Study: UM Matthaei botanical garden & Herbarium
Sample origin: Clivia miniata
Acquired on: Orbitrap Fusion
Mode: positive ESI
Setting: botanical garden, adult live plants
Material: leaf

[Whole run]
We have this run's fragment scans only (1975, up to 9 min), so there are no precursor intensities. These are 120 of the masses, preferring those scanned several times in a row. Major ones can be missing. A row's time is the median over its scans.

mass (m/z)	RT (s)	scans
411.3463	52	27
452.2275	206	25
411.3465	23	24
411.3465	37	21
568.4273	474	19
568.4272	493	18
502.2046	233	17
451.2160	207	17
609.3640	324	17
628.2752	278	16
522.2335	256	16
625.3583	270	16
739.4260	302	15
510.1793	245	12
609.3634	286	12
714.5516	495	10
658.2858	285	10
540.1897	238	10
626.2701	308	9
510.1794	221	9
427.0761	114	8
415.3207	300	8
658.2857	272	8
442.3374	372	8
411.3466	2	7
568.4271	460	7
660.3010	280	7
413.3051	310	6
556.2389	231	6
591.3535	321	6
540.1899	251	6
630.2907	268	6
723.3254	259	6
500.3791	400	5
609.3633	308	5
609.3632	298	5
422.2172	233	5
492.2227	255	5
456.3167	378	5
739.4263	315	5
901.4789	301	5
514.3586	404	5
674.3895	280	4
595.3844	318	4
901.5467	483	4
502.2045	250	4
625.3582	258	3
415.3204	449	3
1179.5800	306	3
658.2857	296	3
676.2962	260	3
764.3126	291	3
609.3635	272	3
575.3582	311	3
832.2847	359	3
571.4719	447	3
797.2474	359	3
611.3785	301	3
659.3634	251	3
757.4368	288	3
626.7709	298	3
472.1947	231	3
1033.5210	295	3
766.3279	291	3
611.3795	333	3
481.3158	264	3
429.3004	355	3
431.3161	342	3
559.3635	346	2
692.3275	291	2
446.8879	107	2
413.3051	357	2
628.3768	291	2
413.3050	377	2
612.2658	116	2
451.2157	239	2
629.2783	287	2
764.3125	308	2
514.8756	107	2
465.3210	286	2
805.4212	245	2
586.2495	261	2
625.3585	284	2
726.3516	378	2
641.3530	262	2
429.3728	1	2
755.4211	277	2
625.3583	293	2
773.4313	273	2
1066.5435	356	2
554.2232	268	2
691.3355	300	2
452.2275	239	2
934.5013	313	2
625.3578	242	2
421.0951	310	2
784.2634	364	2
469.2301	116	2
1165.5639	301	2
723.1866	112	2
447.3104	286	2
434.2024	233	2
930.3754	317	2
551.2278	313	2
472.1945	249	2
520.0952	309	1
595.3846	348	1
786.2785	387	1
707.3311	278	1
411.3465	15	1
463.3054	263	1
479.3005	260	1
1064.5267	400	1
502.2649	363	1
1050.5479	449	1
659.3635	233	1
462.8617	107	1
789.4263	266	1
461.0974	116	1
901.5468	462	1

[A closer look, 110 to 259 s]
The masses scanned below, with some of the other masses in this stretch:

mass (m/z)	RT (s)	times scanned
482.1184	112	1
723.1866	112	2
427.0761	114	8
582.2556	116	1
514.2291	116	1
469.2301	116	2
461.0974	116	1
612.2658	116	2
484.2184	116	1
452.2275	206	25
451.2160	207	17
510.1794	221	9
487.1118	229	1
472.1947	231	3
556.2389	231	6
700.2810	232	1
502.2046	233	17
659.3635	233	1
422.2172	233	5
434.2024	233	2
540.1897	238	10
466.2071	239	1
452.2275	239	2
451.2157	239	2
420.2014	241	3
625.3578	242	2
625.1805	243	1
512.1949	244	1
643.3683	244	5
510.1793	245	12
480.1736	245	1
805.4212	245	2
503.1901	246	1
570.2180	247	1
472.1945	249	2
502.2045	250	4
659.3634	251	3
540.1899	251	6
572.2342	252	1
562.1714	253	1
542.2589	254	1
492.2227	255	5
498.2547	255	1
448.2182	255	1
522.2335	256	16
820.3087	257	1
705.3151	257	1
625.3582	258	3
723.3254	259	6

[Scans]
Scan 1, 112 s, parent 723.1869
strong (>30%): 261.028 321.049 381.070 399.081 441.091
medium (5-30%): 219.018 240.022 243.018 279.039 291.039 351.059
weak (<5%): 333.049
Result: Ion C23H39N4O20S+; neutral C23H38N4O20S, RDBE 7; structure open.

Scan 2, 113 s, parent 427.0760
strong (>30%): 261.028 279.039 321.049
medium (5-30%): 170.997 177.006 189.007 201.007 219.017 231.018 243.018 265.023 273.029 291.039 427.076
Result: Mass differences fit C6H10O5 to 265.023. Ranked ion formulas (unconfirmed): C16H21NaO10P+, score 0.17.

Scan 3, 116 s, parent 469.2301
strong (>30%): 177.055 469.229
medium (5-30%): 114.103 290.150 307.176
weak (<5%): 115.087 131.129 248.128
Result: Ion C21H33N4O8+, likely [M+H]+ of C21H32N4O8; structure open.
Peak assignments: 469.229: precursor | 307.176: C15H23N4O3+ | 290.150: C15H20N3O3+ | 248.128: C14H18NO3+ | 177.055: C10H9O3+ | 131.129: C5H15N4+ | 115.087: C5H11N2O+ | 114.103: C5H12N3+

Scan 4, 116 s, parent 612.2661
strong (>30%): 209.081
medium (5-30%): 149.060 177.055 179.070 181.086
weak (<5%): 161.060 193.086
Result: Ion C29H42NO13+, likely [M+NH4]+ of C29H38O13; structure open.
Peak assignments: 209.081: C11H13O4+ | 193.086: C11H13O3+ | 181.086: C10H13O3+ | 179.070: C10H11O3+ | 177.055: C10H9O3+ | 161.060: C10H9O2+ | 149.060: C9H9O2+

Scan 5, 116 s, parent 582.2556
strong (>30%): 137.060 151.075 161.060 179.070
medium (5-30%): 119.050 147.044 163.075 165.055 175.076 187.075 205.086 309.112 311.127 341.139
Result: Ion C28H40NO12+, likely [M+NH4]+ of C28H36O12; structure open.
Peak assignments: 341.139: C20H21O5+ | 311.127: C19H19O4+ | 309.112: C19H17O4+ | 205.086: C12H13O3+ | 187.075: C12H11O2+ | 179.070: C10H11O3+ | 175.076: C11H11O2+ | 165.055: C9H9O3+ | 163.075: C10H11O2+ | 161.060: C10H9O2+ | 151.075: C9H11O2+ | 147.044: C9H7O2+ | 137.060: C8H9O2+ | 119.050: C8H7O+

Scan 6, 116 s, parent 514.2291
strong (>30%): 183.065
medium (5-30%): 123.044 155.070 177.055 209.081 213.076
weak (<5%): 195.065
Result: Ion C24H36NO11+, likely [M+NH4]+ of C24H32O11; structure open.
Peak assignments: 213.076: C10H13O5+ | 209.081: C11H13O4+ | 195.065: C10H11O4+ | 183.065: C9H11O4+ | 177.055: C10H9O3+ | 155.070: C8H11O3+ | 123.044: C7H7O2+

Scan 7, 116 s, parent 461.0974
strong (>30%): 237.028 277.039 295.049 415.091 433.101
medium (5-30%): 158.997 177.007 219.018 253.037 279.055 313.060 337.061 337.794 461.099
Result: Reads as metal adduct ion. This scan alone may not settle the call.

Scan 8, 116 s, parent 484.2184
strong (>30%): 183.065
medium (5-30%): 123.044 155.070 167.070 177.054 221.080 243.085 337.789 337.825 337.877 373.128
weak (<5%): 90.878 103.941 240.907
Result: Ion C23H34NO10+, likely [M+NH4]+ of C23H30O10; structure open.
Peak assignments: 373.128: C20H21O7+ | 221.080: C12H13O4+ | 183.065: C9H11O4+ | 177.054: C10H9O3+ | 167.070: C9H11O3+ | 155.070: C8H11O3+ | 123.044: C7H7O2+

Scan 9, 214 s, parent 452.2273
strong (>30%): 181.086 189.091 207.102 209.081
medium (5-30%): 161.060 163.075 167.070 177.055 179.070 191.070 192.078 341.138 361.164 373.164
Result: Ion C23H34NO8+, likely [M+NH4]+ of C23H30O8; structure open.
Peak assignments: 373.164: C21H25O6+ | 361.164: C20H25O6+ (loss of C3H9NO2) | 341.138: C20H21O5+ | 209.081: C11H13O4+ | 207.102: C12H15O3+ | 192.078: C11H12O3+• | 191.070: C11H11O3+ | 189.091: C12H13O2+ | 181.086: C10H13O3+ | 179.070: C10H11O3+ | 177.055: C10H9O3+ | 167.070: C9H11O3+ | 163.075: C10H11O2+ | 161.060: C10H9O2+

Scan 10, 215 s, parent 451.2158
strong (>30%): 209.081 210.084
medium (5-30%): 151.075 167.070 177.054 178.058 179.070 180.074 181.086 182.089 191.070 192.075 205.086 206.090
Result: Tentative composition C23H32NO8+. The selected precursor is its M+1 isotope peak.

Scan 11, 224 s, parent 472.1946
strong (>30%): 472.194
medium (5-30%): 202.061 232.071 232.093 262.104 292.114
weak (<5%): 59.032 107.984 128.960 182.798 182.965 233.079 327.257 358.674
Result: Composition C23H31NNaO8+; not identified further. Another ion of the same compound would help confirm this.
Peak assignments: 472.194: precursor | 262.104: C12H17NNaO4+ | 233.079: C11H14NaO4+ | 232.071: C11H13NaO4+• | 202.061: C10H11NaO3+•

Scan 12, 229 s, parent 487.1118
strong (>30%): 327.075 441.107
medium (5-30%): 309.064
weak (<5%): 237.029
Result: Reads as metal adduct ion.

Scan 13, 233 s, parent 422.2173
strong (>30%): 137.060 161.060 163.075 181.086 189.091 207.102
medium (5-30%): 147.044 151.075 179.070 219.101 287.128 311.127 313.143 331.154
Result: Ion C22H32NO7+, likely [M+NH4]+ of C22H28O7; structure open.
Peak assignments: 331.154: C19H23O5+ (loss of C3H9NO2) | 313.143: C19H21O4+ | 311.127: C19H19O4+ | 287.128: C17H19O4+ | 219.101: C13H15O3+ | 207.102: C12H15O3+ | 189.091: C12H13O2+ | 181.086: C10H13O3+ | 179.070: C10H11O3+ | 163.075: C10H11O2+ | 161.060: C10H9O2+ | 151.075: C9H11O2+ | 147.044: C9H7O2+ | 137.060: C8H9O2+

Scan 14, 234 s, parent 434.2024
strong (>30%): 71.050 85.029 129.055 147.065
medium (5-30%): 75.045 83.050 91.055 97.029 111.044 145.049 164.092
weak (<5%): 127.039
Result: Ion C19H32NO10+, likely [M+NH4]+ of C19H28O10; structure open. Likely class: Organooxygen compounds.
Peak assignments: 164.092: C6H14NO4+ | 147.065: C6H11O4+ | 145.049: C6H9O4+ | 129.055: C6H9O3+ | 127.039: C6H7O3+ | 111.044: C6H7O2+ | 97.029: C5H5O2+ | 91.055: C7H7+ | 85.029: C4H5O2+ | 83.050: C5H7O+ | 75.045: C3H7O2+ | 71.050: C4H7O+
Structure candidates for C19H28O10 [M+NH4]+, most likely first: hydrangeifolin I, CC1OC(OCC2OC(OCc3ccccc3)C(O)C(O)C2O)C(O)C(O)C1O, p=15% | CC1OC(OC2C(OCc3ccccc3)OC(CO)C(O)C2O)C(O)C(O)C1O, p=12% | other, p=73%

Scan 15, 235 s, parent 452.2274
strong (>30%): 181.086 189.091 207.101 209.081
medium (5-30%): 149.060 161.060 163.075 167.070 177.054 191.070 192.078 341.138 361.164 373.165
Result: Ion C23H34NO8+, likely [M+NH4]+ of C23H30O8; structure open.
Peak assignments: 373.165: C21H25O6+ | 361.164: C20H25O6+ (loss of C3H9NO2) | 341.138: C20H21O5+ | 209.081: C11H13O4+ | 207.101: C12H15O3+ | 192.078: C11H12O3+• | 191.070: C11H11O3+ | 189.091: C12H13O2+ | 181.086: C10H13O3+ | 177.054: C10H9O3+ | 167.070: C9H11O3+ | 163.075: C10H11O2+ | 161.060: C10H9O2+ | 149.060: C9H9O2+

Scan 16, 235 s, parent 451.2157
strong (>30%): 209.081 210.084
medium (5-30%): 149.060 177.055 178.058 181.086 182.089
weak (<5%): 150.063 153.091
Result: Ion C23H32NO8+, likely [M+NH4]+ of C23H28O8; structure open. The selected precursor is its M+1 isotope peak.

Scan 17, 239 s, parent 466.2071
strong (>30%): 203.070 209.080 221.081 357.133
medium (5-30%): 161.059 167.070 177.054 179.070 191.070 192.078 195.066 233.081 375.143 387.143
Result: Ion C23H32NO9+, likely [M+NH4]+ of C23H28O9; structure open.
Peak assignments: 387.143: C21H23O7+ | 375.143: C20H23O7+ (loss of C3H9NO2) | 357.133: C20H21O6+ | 233.081: C13H13O4+ | 221.081: C12H13O4+ | 209.080: C11H13O4+ | 203.070: C12H11O3+ | 195.066: C10H11O4+ | 192.078: C11H12O3+• | 191.070: C11H11O3+ | 179.070: C10H11O3+ | 177.054: C10H9O3+ | 167.070: C9H11O3+ | 161.059: C10H9O2+

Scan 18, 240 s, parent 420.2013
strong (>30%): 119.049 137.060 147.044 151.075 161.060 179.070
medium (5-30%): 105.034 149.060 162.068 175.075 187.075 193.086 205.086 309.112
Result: Tentative composition C22H30NO7+.
Peak assignments: 309.112: C19H17O4+ | 205.086: C12H13O3+ | 193.086: C11H13O3+ | 187.075: C12H11O2+ | 179.070: C10H11O3+ | 175.075: C11H11O2+ | 162.068: C10H10O2+• | 161.060: C10H9O2+ | 151.075: C9H11O2+ | 149.060: C9H9O2+ | 147.044: C9H7O2+ | 137.060: C8H9O2+ | 119.049: C8H7O+ | 105.034: C7H5O+

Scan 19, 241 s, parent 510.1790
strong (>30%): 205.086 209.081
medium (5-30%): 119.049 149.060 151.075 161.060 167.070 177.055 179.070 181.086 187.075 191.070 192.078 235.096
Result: Tentative composition C24H32NO9S+.
Peak assignments: 235.096: C13H15O4+ | 209.081: C11H13O4+ | 205.086: C12H13O3+ | 191.070: C11H11O3+ | 187.075: C12H11O2+ | 181.086: C10H13O3+ | 179.070: C10H11O3+ | 177.055: C10H9O3+ | 167.070: C9H11O3+ | 161.060: C10H9O2+ | 151.075: C9H11O2+ | 149.060: C9H9O2+ | 119.049: C8H7O+

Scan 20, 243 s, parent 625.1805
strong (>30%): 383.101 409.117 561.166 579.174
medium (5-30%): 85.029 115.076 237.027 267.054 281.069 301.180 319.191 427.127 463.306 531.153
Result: Reads as siloxane background ion. This scan alone may not settle the call.

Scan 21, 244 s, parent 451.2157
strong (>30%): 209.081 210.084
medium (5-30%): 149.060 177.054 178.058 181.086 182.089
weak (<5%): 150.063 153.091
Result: Ion C23H32NO8+, likely [M+NH4]+ of C23H28O8; structure open. The selected precursor is its M+1 isotope peak.

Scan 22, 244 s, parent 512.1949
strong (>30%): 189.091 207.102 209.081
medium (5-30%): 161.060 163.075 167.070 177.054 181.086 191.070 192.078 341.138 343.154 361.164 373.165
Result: Tentative composition C24H34NO9S+.
Peak assignments: 373.165: C21H25O6+ | 361.164: C20H25O6+ | 343.154: C20H23O5+ | 341.138: C20H21O5+ | 209.081: C11H13O4+ | 207.102: C12H15O3+ | 191.070: C11H11O3+ | 189.091: C12H13O2+ | 181.086: C10H13O3+ | 177.054: C10H9O3+ | 167.070: C9H11O3+ | 163.075: C10H11O2+ | 161.060: C10H9O2+

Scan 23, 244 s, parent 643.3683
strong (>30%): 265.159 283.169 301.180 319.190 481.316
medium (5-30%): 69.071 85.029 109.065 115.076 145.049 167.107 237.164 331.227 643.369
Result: Ion C33H55O12+, likely [M+H]+ of C33H54O12; structure open.
Peak assignments: 643.369: precursor | 481.316: C27H45O7+ | 331.227: C21H31O3+ | 319.190: C19H27O4+ | 301.180: C19H25O3+ | 283.169: C19H23O2+ | 265.159: C19H21O+ | 237.164: C18H21+ | 167.107: C10H15O2+ | 145.049: C6H9O4+ | 115.076: C6H11O2+ | 109.065: C7H9O+ | 85.029: C4H5O2+ | 69.071: C5H9+

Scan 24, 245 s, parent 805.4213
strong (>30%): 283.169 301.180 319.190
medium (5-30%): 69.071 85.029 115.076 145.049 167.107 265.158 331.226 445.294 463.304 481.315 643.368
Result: Ion C39H65O17+, likely [M+H]+ of C39H64O17; structure open. Likely class: Steroids and steroid derivatives.
Peak assignments: 643.368: C33H55O12+ | 481.315: C27H45O7+ | 463.304: C27H43O6+ | 445.294: C27H41O5+ | 331.226: C21H31O3+ | 319.190: C19H27O4+ | 301.180: C19H25O3+ | 283.169: C19H23O2+ | 265.158: C19H21O+ | 167.107: C10H15O2+ | 145.049: C6H9O4+ | 115.076: C6H11O2+ | 85.029: C4H5O2+ | 69.071: C5H9+

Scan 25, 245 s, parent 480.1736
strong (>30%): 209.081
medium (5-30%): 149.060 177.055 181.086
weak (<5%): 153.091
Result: Ion C19H30NO13+, likely [M+NH4]+ of C19H26O13; structure open. This scan alone may not settle the call.
Peak assignments: 209.081: C11H13O4+ | 181.086: C10H13O3+ | 177.055: C10H9O3+ | 153.091: C9H13O2+ | 149.060: C9H9O2+

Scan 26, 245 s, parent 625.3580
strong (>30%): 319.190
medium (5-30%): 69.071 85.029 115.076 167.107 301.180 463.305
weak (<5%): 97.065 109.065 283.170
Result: Ion C33H53O11+, likely [M+H]+ of C33H52O11; structure open. Likely class: Steroids and steroid derivatives.
Peak assignments: 463.305: C27H43O6+ | 319.190: C19H27O4+ | 301.180: C19H25O3+ | 283.170: C19H23O2+ | 167.107: C10H15O2+ | 115.076: C6H11O2+ | 109.065: C7H9O+ | 97.065: C6H9O+ | 85.029: C4H5O2+ | 69.071: C5H9+

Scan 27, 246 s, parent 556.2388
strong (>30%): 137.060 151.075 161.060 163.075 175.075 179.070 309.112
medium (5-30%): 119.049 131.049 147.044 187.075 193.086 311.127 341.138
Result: Tentatively COc1cc(C(OC2OC(CO)C(O)C(O)C2O)C(CO)Oc2ccc(C=CCO)cc2OC)ccc1O or a related isomer (C26H34O12, [M+NH4]+).
Peak assignments: 193.086: C11H13O3+ | 187.075: C12H11O2+ | 179.070: C10H11O3+ | 175.075: C11H11O2+ | 163.075: C10H11O2+ | 161.060: C10H9O2+ | 151.075: C9H11O2+ | 147.044: C9H7O2+ | 137.060: C8H9O2+ | 131.049: C9H7O+ | 119.049: C8H7O+

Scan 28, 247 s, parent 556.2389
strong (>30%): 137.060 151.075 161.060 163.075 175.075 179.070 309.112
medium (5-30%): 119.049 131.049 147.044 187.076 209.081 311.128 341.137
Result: Tentatively COc1cc(C(OC2OC(CO)C(O)C(O)C2O)C(CO)Oc2ccc(C=CCO)cc2OC)ccc1O or a related isomer (C26H34O12, [M+NH4]+).
Peak assignments: 209.081: C11H13O4+ | 187.076: C12H11O2+ | 179.070: C10H11O3+ | 175.075: C11H11O2+ | 163.075: C10H11O2+ | 161.060: C10H9O2+ | 151.075: C9H11O2+ | 147.044: C9H7O2+ | 137.060: C8H9O2+ | 131.049: C9H7O+ | 119.049: C8H7O+

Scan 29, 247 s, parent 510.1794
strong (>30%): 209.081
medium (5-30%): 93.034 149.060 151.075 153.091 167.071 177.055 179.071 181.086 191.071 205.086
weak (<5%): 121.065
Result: Tentative composition C24H32NO9S+.
Peak assignments: 209.081: C11H13O4+ | 205.086: C12H13O3+ | 191.071: C11H11O3+ | 181.086: C10H13O3+ | 179.071: C10H11O3+ | 177.055: C10H9O3+ | 167.071: C9H11O3+ | 153.091: C9H13O2+ | 151.075: C9H11O2+ | 149.060: C9H9O2+ | 121.065: C8H9O+ | 93.034: C6H5O+

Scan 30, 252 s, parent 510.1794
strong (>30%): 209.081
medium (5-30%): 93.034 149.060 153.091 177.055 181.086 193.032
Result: Tentative composition C24H32NO9S+. This scan alone may not settle the call.
Peak assignments: 209.081: C11H13O4+ | 193.032: C10H9O2S+ | 181.086: C10H13O3+ | 177.055: C10H9O3+ | 153.091: C9H13O2+ | 149.060: C9H9O2+ | 93.034: C6H5O+

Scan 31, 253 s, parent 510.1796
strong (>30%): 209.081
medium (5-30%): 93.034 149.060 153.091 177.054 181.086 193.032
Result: Tentative composition C24H32NO9S+. This scan alone may not settle the call.
Peak assignments: 209.081: C11H13O4+ | 193.032: C10H9O2S+ | 181.086: C10H13O3+ | 177.054: C10H9O3+ | 153.091: C9H13O2+ | 149.060: C9H9O2+ | 93.034: C6H5O+

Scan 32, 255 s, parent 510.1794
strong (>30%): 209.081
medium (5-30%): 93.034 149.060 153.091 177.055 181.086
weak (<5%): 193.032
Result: Tentative composition C24H32NO9S+. This scan alone may not settle the call.
Peak assignments: 209.081: C11H13O4+ | 193.032: C10H9O2S+ | 181.086: C10H13O3+ | 177.055: C10H9O3+ | 153.091: C9H13O2+ | 149.060: C9H9O2+ | 93.034: C6H5O+

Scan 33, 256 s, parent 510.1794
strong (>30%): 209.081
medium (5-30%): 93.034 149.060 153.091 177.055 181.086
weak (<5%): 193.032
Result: Tentative composition C24H32NO9S+. This scan alone may not settle the call.
Peak assignments: 209.081: C11H13O4+ | 193.032: C10H9O2S+ | 181.086: C10H13O3+ | 177.055: C10H9O3+ | 153.091: C9H13O2+ | 149.060: C9H9O2+ | 93.034: C6H5O+

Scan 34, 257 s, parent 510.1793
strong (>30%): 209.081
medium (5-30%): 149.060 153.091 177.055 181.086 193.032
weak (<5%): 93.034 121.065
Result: Tentative composition C24H32NO9S+. This scan alone may not settle the call.
Peak assignments: 209.081: C11H13O4+ | 193.032: C10H9O2S+ | 181.086: C10H13O3+ | 177.055: C10H9O3+ | 153.091: C9H13O2+ | 149.060: C9H9O2+ | 121.065: C8H9O+ | 93.034: C6H5O+

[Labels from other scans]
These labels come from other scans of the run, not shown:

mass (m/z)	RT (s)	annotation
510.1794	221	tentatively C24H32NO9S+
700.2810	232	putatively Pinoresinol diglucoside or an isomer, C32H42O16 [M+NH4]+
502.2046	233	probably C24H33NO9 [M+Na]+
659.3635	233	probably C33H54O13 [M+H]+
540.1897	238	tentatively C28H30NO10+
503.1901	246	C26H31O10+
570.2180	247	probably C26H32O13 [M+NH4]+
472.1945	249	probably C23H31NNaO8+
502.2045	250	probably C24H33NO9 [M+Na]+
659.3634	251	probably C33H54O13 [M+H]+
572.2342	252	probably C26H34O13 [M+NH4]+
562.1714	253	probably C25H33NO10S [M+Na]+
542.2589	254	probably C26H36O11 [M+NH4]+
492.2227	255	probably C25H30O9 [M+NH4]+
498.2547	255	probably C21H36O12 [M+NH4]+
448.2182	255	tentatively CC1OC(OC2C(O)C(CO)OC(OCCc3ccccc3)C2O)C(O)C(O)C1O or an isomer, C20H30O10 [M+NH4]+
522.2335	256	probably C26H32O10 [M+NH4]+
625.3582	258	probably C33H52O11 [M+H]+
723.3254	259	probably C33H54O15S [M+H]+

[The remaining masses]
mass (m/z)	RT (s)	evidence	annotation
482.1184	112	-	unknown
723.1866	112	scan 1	C23H39N4O20S+
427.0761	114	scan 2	unknown
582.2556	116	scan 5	probably C28H36O12 [M+NH4]+
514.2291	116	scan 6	probably C24H32O11 [M+NH4]+
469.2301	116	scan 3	probably C21H32N4O8 [M+H]+
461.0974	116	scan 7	probably a metal adduct ion
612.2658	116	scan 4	probably C29H38O13 [M+NH4]+
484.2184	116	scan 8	probably C23H30O10 [M+NH4]+
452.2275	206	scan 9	probably C23H30O8 [M+NH4]+
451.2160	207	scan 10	perhaps an isotope peak of C23H32NO8+
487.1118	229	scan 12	probably a metal adduct ion
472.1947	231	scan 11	probably C23H31NNaO8+
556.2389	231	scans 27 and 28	tentatively COc1cc(C(OC2OC(CO)C(O)C(O)C2O)C(CO)Oc2ccc(C=CCO)cc2OC)ccc1O or an isomer, C26H34O12 [M+NH4]+
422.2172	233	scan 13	probably C22H28O7 [M+NH4]+
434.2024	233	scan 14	probably C19H28O10 [M+NH4]+
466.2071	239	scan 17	probably C23H28O9 [M+NH4]+
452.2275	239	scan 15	probably C23H30O8 [M+NH4]+
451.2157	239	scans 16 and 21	perhaps an isotope peak of C23H32NO8+
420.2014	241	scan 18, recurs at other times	tentatively C22H30NO7+ (perhaps background, or a peak's tail)
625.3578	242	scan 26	probably C33H52O11 [M+H]+
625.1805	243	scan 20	probably a siloxane background ion
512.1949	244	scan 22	tentatively C24H34NO9S+
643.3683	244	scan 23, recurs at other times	probably C33H54O12 [M+H]+ (perhaps background, or a peak's tail)
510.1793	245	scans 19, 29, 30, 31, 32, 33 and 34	tentatively C24H32NO9S+
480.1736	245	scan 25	probably C19H26O13 [M+NH4]+
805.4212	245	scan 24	probably C39H64O17 [M+H]+
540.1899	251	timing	probably [M+H]+ of the molecule that gives 562.1714 (C25H33NO10S)
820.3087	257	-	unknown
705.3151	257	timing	probably [M+H-H2O]+ of the molecule that gives 723.3254 (C33H54O15S)

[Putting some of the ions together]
- At 253 s, 2 masses probably come from one molecule, C25H33NO10S: 562.1714 [M+Na]+ and 540.1899 [M+H]+.
- At 259 s, 2 masses probably come from one molecule, C33H54O15S: 723.3254 [M+H]+ and 705.3151 [M+H-H2O]+.